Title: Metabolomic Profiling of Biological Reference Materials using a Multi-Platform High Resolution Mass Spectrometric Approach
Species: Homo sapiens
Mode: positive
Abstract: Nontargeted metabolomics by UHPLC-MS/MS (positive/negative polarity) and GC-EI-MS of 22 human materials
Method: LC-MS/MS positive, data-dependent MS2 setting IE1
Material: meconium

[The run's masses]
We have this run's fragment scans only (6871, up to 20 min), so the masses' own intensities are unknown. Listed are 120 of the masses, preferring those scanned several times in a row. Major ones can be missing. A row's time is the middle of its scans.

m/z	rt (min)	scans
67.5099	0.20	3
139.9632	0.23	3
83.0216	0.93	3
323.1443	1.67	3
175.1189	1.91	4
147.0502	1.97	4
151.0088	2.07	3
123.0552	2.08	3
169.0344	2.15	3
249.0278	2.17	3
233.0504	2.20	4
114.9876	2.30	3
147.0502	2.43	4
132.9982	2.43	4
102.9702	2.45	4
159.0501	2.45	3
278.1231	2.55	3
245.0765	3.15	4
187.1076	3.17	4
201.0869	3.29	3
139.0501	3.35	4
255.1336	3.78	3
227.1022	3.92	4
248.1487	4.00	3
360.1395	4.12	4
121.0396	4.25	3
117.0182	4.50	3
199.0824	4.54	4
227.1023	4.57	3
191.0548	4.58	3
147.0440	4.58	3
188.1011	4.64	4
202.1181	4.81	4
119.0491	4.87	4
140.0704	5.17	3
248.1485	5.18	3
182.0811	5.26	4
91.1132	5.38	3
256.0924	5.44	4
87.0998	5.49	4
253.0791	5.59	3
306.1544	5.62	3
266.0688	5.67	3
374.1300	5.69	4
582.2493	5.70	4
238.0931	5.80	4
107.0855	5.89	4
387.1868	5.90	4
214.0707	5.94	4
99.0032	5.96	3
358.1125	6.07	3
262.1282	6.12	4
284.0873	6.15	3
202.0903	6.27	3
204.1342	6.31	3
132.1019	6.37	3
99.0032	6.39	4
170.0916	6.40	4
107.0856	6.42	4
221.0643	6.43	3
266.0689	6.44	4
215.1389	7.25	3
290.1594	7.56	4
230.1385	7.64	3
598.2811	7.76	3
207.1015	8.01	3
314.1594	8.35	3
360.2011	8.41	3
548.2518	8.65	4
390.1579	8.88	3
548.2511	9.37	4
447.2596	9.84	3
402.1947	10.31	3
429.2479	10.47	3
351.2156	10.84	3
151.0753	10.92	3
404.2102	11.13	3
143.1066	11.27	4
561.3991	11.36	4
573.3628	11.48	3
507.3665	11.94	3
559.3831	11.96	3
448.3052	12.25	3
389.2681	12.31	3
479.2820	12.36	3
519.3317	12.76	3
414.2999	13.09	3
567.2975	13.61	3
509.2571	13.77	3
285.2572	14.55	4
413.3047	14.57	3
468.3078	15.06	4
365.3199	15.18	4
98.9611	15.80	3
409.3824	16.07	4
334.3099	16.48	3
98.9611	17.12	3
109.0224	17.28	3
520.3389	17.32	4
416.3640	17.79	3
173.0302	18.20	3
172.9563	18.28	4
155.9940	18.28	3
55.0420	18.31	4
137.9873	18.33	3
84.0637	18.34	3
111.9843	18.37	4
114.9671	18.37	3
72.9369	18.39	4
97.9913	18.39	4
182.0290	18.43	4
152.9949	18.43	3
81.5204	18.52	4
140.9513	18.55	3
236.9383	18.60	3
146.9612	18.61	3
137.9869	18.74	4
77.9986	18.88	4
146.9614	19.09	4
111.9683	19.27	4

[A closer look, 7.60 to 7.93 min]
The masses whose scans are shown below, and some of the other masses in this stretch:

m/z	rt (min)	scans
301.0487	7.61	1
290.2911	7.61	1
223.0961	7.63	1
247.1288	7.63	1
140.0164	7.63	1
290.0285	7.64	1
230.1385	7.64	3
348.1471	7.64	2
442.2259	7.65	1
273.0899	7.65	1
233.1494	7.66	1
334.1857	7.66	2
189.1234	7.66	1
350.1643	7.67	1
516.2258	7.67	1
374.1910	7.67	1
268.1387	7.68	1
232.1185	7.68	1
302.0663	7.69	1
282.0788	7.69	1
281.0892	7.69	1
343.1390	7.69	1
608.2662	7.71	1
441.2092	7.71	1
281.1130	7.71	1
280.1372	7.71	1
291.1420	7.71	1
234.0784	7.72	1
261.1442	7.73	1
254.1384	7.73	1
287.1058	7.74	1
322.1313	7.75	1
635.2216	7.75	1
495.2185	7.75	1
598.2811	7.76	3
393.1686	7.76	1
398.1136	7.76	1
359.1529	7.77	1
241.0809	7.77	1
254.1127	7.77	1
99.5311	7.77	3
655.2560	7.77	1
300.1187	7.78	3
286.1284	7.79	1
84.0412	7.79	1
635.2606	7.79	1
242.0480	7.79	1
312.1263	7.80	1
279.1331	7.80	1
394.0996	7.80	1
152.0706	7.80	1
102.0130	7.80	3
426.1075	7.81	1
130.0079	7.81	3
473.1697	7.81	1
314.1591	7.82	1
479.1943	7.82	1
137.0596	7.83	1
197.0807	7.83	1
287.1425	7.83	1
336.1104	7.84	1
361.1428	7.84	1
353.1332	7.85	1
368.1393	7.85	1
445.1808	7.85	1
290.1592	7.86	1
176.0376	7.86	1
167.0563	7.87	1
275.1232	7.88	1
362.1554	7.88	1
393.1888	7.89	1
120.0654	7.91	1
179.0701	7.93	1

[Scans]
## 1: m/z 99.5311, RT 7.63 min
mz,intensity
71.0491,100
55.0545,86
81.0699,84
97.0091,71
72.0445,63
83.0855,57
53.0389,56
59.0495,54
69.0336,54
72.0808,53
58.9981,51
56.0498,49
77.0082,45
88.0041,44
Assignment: No confident match or formula.

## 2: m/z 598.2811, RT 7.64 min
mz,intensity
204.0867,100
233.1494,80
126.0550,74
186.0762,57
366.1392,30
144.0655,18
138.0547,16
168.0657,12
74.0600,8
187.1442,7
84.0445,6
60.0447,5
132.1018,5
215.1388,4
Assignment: C24H44N3O14+; most likely C24H43N3O14 as [M+H]+. No structure assigned. Class: Organooxygen compounds.
Peaks: m/z 366.1392 C14H24NO10+; m/z 233.1494 C10H21N2O4+; m/z 215.1388 C10H19N2O3+; m/z 204.0867 C8H14NO5+; m/z 187.1442 C9H19N2O2+; m/z 186.0762 C8H12NO4+; m/z 168.0657 C8H10NO3+; m/z 144.0655 C6H10NO3+; m/z 138.0547 C7H8NO2+; m/z 132.1018 C6H14NO2+; m/z 126.0550 C6H8NO2+; m/z 84.0445 C4H6NO+; m/z 74.0600 C3H8NO+; m/z 60.0447 C2H6NO+
Possible structures for C24H43N3O14 [M+H]+ (probability): CCC(C)C(NC(=O)C(N)C(C)OC1OC(CO)C(O)C(OC2OC(CO)C(O)C(O)C2O)C1NC(C)=O)C(=O)O (in silico): 0.08; CC(=O)NC1C(OC(C)C(N)C(=O)NC(CC(C)C)C(=O)O)OC(CO)C(O)C1OC1OC(CO)C(O)C(O)C1O (in silico): 0.04; something else: 0.88

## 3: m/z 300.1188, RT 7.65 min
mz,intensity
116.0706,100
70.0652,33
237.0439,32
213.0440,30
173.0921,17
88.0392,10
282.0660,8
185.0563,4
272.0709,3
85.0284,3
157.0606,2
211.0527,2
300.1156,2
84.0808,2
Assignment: C12H18N3O6+; most likely C12H17N3O6 as [M+H]+. No structure assigned.
Peaks: m/z 300.1156 C12H18N3O6+ (precursor); m/z 185.0563 C7H9N2O4+; m/z 173.0921 C7H13N2O3+; m/z 116.0706 C5H10NO2+; m/z 88.0392 C3H6NO2+; m/z 70.0652 C4H8N+

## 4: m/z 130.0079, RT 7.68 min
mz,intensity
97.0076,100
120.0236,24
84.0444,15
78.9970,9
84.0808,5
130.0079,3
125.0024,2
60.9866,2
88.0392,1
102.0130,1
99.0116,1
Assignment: Reads as aluminium adduct ion (AlC3H5NO3+).

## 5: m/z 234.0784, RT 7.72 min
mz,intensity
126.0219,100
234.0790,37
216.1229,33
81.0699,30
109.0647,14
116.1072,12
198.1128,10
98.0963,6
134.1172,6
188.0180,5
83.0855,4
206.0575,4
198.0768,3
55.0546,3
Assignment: Ion formula probably C9H16NO4S+. May be an in-source fragment.
Peaks: m/z 234.0790 C9H16NO4S+ (precursor); m/z 134.1172 C6H16NO2+ (C3O2S lost); m/z 126.0219 C2H8NO3S+; m/z 116.1072 C6H14NO+; m/z 109.0647 C7H9O+; m/z 98.0963 C6H12N+; m/z 83.0855 C6H11+; m/z 81.0699 C6H9+

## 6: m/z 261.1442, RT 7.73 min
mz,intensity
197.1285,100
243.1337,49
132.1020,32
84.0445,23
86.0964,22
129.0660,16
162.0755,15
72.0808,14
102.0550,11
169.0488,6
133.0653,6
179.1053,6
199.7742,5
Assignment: Tentatively Glu-Leu, CC(C)CC(NC(=O)C(N)CCC(=O)O)C(=O)O or a related isomer (C11H20N2O5, [M+H]+).
Peaks: m/z 243.1337 C11H19N2O4+ (H2O lost); m/z 197.1285 C10H17N2O2+ (CH2O2 + H2O lost); m/z 169.0488 C8H9O4+; m/z 162.0755 C6H12NO4+ (C5H9NO lost); m/z 133.0653 C9H9O+; m/z 132.1020 C6H14NO2+; m/z 129.0660 C5H9N2O2+; m/z 102.0550 C4H8NO2+; m/z 86.0964 C5H12N+; m/z 84.0445 C4H6NO+; m/z 72.0808 C4H10N+

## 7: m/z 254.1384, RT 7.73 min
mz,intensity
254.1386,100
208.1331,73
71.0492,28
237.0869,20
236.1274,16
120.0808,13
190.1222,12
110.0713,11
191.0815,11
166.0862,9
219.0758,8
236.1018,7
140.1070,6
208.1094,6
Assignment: C13H20NO4+; most likely C13H19NO4 as [M+H]+. No structure assigned.
Peaks: m/z 254.1386 C13H20NO4+ (precursor); m/z 236.1274 C13H18NO3+ (H2O lost); m/z 208.1331 C12H18NO2+ (CH2O2 lost); m/z 190.1222 C12H16NO+ (CH2O2 + H2O lost); m/z 166.0862 C9H12NO2+ (C4H8O2 lost); m/z 140.1070 C8H14NO+; m/z 120.0808 C8H10N+; m/z 71.0492 C4H7O+
Possible structures for C13H19NO4 [M+H]+ (probability): CCCC(O)=C1C(=O)CCCC1=NC(C)C(=O)O: 0.38; something else: 0.62

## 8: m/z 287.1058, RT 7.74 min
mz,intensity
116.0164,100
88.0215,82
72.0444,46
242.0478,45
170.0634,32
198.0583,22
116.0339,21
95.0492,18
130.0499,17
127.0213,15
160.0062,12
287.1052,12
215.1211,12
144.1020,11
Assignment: C12H19N2O4S+; most likely C12H18N2O4S as [M+H]+. No structure assigned.
Peaks: m/z 287.1052 C12H19N2O4S+ (precursor); m/z 242.0478 C10H12NO4S+ (C2H7N lost); m/z 215.1211 C10H19N2OS+ (C2O3 lost); m/z 198.0583 C9H12NO2S+ (C3H7NO2 lost); m/z 170.0634 C8H12NOS+; m/z 160.0062 C5H6NO3S+; m/z 144.1020 C7H14NO2+; m/z 130.0499 C5H8NO3+; m/z 127.0213 C6H7OS+; m/z 116.0339 C4H6NO3+; m/z 116.0164 C4H6NOS+; m/z 95.0492 C6H7O+; m/z 88.0215 C3H6NS+; m/z 72.0444 C3H6NO+
Possible structures for C12H18N2O4S [M+H]+ (probability): CN(C)Cc1ccc(CSCCNC(=O)C(=O)O)o1 (in silico): 0.22; something else: 0.78

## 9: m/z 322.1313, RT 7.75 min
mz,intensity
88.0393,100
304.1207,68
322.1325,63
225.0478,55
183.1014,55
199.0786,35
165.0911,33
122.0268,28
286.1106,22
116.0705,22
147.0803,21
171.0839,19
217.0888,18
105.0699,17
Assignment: Ion formula probably C13H24NO6S+.
Peaks: m/z 322.1325 C13H24NO6S+ (precursor); m/z 304.1207 C13H22NO5S+ (H2O lost); m/z 286.1106 C13H20NO4S+ (2 H2O lost); m/z 217.0888 C10H17O3S+; m/z 199.0786 C10H15O2S+; m/z 183.1014 C10H15O3+; m/z 171.0839 C9H15OS+; m/z 165.0911 C10H13O2+; m/z 147.0803 C10H11O+; m/z 122.0268 C3H8NO2S+; m/z 116.0705 C5H10NO2+; m/z 105.0699 C8H9+; m/z 88.0393 C3H6NO2+

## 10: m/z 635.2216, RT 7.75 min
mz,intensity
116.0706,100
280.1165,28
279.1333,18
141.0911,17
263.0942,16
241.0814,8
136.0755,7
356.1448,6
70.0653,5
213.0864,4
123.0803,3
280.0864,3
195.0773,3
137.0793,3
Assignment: By mass alone: 141.0911 C8H13O2+, 136.0755 C8H10NO+, 116.0706 C5H10NO2+.

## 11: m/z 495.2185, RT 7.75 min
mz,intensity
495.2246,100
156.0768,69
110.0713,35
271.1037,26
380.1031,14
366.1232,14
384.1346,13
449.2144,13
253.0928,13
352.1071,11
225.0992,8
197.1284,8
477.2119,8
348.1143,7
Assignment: Mass differences fit CH2O2 to 449.2144. By mass alone: 156.0768 C6H10N3O2+, 110.0713 C5H8N3+. Commonly read as 110.0713 (histidine immonium), though other structures fit.

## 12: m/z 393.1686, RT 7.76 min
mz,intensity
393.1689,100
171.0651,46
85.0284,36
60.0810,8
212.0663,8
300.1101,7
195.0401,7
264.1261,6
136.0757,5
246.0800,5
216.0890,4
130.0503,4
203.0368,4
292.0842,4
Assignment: C16H29N2O7S+; most likely C16H28N2O7S as [M+H]+. No structure assigned. Class: Carboxylic acids and derivatives.
Peaks: m/z 393.1689 C16H29N2O7S+ (precursor); m/z 300.1101 C10H22NO7S+ (C6H7N lost); m/z 292.0842 C11H18NO6S+; m/z 264.1261 C11H22NO4S+; m/z 246.0800 C10H16NO4S+; m/z 212.0663 C14H12S+•; m/z 203.0368 C8H11O4S+; m/z 195.0401 C8H7N2O4+; m/z 171.0651 C8H11O4+; m/z 136.0757 C8H10NO+; m/z 130.0503 C5H8NO3+; m/z 85.0284 C4H5O2+; m/z 60.0810 C3H10N+
Possible structures for C16H28N2O7S [M+H]+ (probability): CC(=O)NC(CSC(C)CC(=O)OC(CC(=O)[O-])C[N+](C)(C)C)C(=O)O (in silico): 0.15; CC(=O)NC(CSCC(C)C(=O)OC(CC(=O)[O-])C[N+](C)(C)C)C(=O)O (in silico): 0.04; something else: 0.81

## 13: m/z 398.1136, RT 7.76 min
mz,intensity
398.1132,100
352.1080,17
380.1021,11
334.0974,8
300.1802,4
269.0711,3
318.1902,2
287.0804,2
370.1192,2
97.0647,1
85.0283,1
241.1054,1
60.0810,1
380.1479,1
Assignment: C23H16N3O4+; most likely C23H15N3O4 as [M+H]+. No structure assigned.
Peaks: m/z 398.1132 C23H16N3O4+ (precursor); m/z 380.1021 C23H14N3O3+ (H2O lost); m/z 370.1192 C22H16N3O3+ (CO lost); m/z 352.1080 C22H14N3O2+ (CH2O2 lost); m/z 334.0974 C22H12N3O+ (CH2O2 + H2O lost); m/z 85.0283 C4H5O2+

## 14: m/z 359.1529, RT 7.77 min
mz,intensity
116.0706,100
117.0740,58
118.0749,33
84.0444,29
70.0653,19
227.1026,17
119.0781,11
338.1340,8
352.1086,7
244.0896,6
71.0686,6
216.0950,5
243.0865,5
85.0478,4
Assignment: By mass alone: 116.0706 C5H10NO2+, 84.0444 C4H6NO+, 70.0653 C4H8N+. Commonly read as 84.0444 (glutamate or glutamine fragment), 70.0653 (proline immonium), though other structures fit.

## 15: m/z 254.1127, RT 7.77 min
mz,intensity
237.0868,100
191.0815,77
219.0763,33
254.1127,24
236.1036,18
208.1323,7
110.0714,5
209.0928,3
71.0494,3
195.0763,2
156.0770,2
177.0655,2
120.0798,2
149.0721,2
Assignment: Ion formula probably C11H16N3O4+.
Peaks: m/z 254.1127 C11H16N3O4+ (precursor); m/z 237.0868 C11H13N2O4+ (NH3 lost); m/z 236.1036 C11H14N3O3+ (H2O lost); m/z 219.0763 C11H11N2O3+ (H2O + NH3 lost); m/z 191.0815 C10H11N2O2+ (CH5NO2 lost); m/z 110.0714 C5H8N3+

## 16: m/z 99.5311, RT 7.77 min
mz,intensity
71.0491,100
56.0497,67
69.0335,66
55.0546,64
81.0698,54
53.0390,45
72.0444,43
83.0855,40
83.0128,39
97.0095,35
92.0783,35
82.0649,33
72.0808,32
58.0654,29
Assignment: Not annotated.

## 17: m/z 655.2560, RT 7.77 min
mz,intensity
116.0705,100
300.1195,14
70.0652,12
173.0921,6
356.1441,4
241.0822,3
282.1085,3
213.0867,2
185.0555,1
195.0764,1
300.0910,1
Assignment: By mass alone: 173.0921 C7H13N2O3+, 116.0705 C5H10NO2+, 70.0652 C4H8N+.

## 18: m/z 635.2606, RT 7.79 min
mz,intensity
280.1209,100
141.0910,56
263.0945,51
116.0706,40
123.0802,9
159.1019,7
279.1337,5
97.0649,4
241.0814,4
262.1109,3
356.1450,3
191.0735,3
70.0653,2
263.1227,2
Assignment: By mass alone: 159.1019 C8H15O3+, 141.0910 C8H13O2+, 123.0802 C8H11O+, 116.0706 C5H10NO2+.

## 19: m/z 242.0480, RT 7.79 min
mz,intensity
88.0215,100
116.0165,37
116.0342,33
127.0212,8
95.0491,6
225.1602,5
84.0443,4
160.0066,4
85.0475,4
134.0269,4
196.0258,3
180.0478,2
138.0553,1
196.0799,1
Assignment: Ion formula probably C10H12NO4S+. Class: Carboxylic acids and derivatives.
Peaks: m/z 160.0066 C5H6NO3S+ (C5H6O lost); m/z 127.0212 C6H7OS+; m/z 116.0342 C4H6NO3+; m/z 116.0165 C4H6NOS+; m/z 95.0491 C6H7O+; m/z 88.0215 C3H6NS+; m/z 84.0443 C4H6NO+

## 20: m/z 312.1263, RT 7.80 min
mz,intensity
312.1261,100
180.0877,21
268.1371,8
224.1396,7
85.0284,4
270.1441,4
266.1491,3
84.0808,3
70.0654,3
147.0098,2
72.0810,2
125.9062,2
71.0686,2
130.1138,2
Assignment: Mass differences fit CO2 to 268.1371. By mass alone: 85.0284 C4H5O2+, 84.0808 C5H10N+, 72.0810 C4H10N+, 70.0654 C4H8N+. Commonly read as 84.0808 (lysine or pipecolate immonium), though other structures fit.

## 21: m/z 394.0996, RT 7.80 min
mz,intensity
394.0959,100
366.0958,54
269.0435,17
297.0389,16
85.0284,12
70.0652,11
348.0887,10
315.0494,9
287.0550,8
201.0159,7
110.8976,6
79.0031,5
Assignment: By mass alone: 85.0284 C4H5O2+, 70.0652 C4H8N+. Commonly read as 70.0652 (proline immonium), though other structures fit.

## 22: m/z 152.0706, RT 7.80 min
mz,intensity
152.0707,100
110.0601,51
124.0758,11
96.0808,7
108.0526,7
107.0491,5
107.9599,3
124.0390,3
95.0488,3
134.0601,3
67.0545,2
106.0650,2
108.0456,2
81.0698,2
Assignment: Composition C8H10NO2+; not identified further.
Peaks: m/z 152.0707 C8H10NO2+ (precursor); m/z 134.0601 C8H8NO+ (H2O lost); m/z 124.0758 C7H10NO+ (CO lost); m/z 124.0390 C6H6NO2+ (C2H4 lost); m/z 110.0601 C6H8NO+ (C2H2O lost); m/z 107.0491 C7H7O+ (CH3NO lost); m/z 106.0650 C7H8N+ (CH2O2 lost); m/z 96.0808 C6H10N+ (C2O2 lost); m/z 95.0488 C6H7O+ (C2H3NO lost); m/z 81.0698 C6H9+ (C2HNO2 lost); m/z 67.0545 C5H7+ (C3H3NO2 lost)

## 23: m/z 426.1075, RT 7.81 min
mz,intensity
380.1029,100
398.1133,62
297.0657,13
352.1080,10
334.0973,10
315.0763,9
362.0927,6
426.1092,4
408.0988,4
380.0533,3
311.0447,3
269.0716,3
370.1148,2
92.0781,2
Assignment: Mass differences fit CO to 398.1133, CH2O2 to 380.1029, C2H2O3 to 352.1080, C5H7NO3 to 297.0657. Formula candidates: C24H16N3O5+, score 0.59. If right, neutral C24H15N3O5, [M+H]+. Under C24H16N3O5+: peaks explained: 398.1133 C23H16N3O4+, 380.1029 C23H14N3O3+, 362.0927 C23H12N3O2+, 352.1080 C22H14N3O2+, 334.0973 C22H12N3O+, 315.0763 C19H11N2O3+.

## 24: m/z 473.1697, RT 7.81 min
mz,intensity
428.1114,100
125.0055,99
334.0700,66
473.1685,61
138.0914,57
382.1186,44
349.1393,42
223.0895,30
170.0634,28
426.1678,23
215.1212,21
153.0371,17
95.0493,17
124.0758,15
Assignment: Mass differences fit C2H7N to 428.1114. By mass alone: 138.0914 C8H12NO+, 124.0758 C7H10NO+, 95.0493 C6H7O+. Formula candidates: C19H29N4O8S+, score 0.20.

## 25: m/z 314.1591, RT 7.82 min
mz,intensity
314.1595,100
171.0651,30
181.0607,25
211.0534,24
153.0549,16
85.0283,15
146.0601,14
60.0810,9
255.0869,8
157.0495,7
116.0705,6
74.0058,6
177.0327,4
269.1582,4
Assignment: C15H24NO6+; most likely C15H23NO6 as [M+H]+. No structure assigned. Class: Fatty Acyls.
Peaks: m/z 314.1595 C15H24NO6+ (precursor); m/z 255.0869 C12H15O6+ (C3H9N lost); m/z 171.0651 C8H11O4+; m/z 157.0495 C7H9O4+; m/z 153.0549 C8H9O3+; m/z 146.0601 C9H8NO+; m/z 116.0705 C5H10NO2+; m/z 85.0283 C4H5O2+; m/z 60.0810 C3H10N+

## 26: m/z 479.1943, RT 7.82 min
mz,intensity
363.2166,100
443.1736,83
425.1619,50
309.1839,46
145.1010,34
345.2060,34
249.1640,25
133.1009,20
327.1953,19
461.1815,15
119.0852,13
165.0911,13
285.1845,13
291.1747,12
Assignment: Mass differences fit 2 H2O to 443.1736, 3 H2O to 425.1619. By mass alone: 165.0911 C10H13O2+, 145.1010 C11H13+, 133.1009 C10H13+, 119.0852 C9H11+. Formula candidates: C24H32ClN2O6+, score 0.16.

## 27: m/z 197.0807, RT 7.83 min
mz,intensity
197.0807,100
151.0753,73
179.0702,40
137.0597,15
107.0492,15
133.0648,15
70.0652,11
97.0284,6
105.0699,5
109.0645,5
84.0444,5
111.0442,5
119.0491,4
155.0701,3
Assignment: Mass differences fit H2O to 179.0702, CH2O2 to 151.0753, C2H4O2 to 137.0597, CH2O2 + H2O to 133.0648. By mass alone: 111.0442 C6H7O2+, 109.0645 C7H9O+, 107.0492 C7H7O+, 105.0699 C8H9+, 97.0284 C5H5O2+.

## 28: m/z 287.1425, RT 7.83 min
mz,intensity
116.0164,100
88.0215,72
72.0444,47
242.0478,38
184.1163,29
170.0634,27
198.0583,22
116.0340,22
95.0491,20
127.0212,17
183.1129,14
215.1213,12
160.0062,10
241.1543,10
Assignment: By mass alone: 116.0340 C4H6NO3+, 95.0491 C6H7O+, 72.0444 C3H6NO+. Formula candidates: C13H23N2O3S+, score 0.24.

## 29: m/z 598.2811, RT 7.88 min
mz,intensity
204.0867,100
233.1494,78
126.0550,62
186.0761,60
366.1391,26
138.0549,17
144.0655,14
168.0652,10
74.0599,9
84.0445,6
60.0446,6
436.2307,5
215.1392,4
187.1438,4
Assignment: C24H44N3O14+; most likely C24H43N3O14 as [M+H]+. No structure assigned.
Peaks: m/z 366.1391 C14H24NO10+; m/z 233.1494 C10H21N2O4+; m/z 215.1392 C10H19N2O3+; m/z 204.0867 C8H14NO5+; m/z 187.1438 C9H19N2O2+; m/z 186.0761 C8H12NO4+; m/z 168.0652 C8H10NO3+; m/z 144.0655 C6H10NO3+; m/z 138.0549 C7H8NO2+; m/z 126.0550 C6H8NO2+; m/z 84.0445 C4H6NO+; m/z 74.0599 C3H8NO+; m/z 60.0446 C2H6NO+
Possible structures for C24H43N3O14 [M+H]+ (probability): CCC(C)C(NC(=O)C(N)C(C)OC1OC(CO)C(O)C(OC2OC(CO)C(O)C(O)C2O)C1NC(C)=O)C(=O)O (in silico): 0.08; CC(=O)NC1C(OC(C)C(N)C(=O)NC(CC(C)C)C(=O)O)OC(CO)C(O)C1OC1OC(CO)C(O)C(O)C1O (in silico): 0.04; something else: 0.88

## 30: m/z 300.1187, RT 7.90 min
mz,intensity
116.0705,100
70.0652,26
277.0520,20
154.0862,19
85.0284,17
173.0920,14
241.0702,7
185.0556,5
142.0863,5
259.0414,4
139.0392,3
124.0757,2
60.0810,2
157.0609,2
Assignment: C12H18N3O6+; most likely C12H17N3O6 as [M+H]+. No structure assigned. Class: Carboxylic acids and derivatives.
Peaks: m/z 241.0702 C11H13O6+ (CH5N3 lost); m/z 185.0556 C7H9N2O4+; m/z 173.0920 C7H13N2O3+; m/z 154.0862 C8H12NO2+; m/z 142.0863 C7H12NO2+; m/z 116.0705 C5H10NO2+; m/z 85.0284 C4H5O2+; m/z 70.0652 C4H8N+

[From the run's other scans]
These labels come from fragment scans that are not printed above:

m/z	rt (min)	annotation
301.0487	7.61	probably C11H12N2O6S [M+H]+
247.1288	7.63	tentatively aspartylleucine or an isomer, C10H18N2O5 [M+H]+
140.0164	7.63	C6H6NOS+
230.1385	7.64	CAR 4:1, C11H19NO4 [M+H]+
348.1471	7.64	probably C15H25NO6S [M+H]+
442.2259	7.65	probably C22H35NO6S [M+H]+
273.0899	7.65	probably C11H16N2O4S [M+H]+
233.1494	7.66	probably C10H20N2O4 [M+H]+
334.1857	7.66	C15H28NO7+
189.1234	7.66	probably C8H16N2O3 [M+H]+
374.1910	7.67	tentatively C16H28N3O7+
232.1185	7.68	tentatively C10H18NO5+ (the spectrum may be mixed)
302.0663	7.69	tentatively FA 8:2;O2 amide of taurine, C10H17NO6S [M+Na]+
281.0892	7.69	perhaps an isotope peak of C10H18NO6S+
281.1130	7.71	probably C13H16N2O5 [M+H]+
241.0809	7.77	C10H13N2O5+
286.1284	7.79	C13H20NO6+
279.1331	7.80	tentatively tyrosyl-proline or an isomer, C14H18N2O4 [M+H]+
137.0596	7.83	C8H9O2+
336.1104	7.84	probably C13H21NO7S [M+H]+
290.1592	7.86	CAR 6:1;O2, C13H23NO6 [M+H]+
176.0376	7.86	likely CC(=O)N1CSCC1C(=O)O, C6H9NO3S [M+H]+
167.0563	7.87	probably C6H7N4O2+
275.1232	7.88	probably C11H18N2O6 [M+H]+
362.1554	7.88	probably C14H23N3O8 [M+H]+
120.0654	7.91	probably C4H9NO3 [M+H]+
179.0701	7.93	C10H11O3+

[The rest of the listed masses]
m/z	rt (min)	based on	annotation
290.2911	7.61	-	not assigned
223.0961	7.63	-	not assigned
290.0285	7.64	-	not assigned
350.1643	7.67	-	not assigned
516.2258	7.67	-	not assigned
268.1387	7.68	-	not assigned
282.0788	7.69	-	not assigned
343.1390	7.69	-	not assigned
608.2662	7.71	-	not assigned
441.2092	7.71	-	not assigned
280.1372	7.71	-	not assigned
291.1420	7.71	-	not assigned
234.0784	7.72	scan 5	tentatively C9H16NO4S+
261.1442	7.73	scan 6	tentatively Glu-Leu or an isomer, C11H20N2O5 [M+H]+
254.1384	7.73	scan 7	probably C13H19NO4 [M+H]+
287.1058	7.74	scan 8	probably C12H18N2O4S [M+H]+
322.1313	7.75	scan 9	tentatively C13H24NO6S+
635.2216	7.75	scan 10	not assigned
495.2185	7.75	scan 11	not assigned
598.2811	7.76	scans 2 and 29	probably C24H43N3O14 [M+H]+
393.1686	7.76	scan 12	probably C16H28N2O7S [M+H]+
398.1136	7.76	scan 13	probably C23H15N3O4 [M+H]+
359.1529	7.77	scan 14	not assigned
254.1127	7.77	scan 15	tentatively C11H16N3O4+
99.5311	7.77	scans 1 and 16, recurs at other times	not assigned (perhaps background, or a peak's tail)
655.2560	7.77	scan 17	not assigned
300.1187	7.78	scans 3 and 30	probably C12H17N3O6 [M+H]+
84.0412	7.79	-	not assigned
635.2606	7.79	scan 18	not assigned
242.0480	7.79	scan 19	tentatively C10H12NO4S+
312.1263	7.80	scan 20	not assigned
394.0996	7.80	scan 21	not assigned
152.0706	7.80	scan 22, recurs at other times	C8H10NO2+ (perhaps background, or a peak's tail)
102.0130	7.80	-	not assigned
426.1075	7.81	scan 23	not assigned
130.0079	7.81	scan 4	probably an aluminium adduct ion
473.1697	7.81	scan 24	not assigned
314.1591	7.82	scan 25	probably C15H23NO6 [M+H]+
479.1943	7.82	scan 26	not assigned
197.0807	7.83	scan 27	not assigned
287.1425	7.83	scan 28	not assigned
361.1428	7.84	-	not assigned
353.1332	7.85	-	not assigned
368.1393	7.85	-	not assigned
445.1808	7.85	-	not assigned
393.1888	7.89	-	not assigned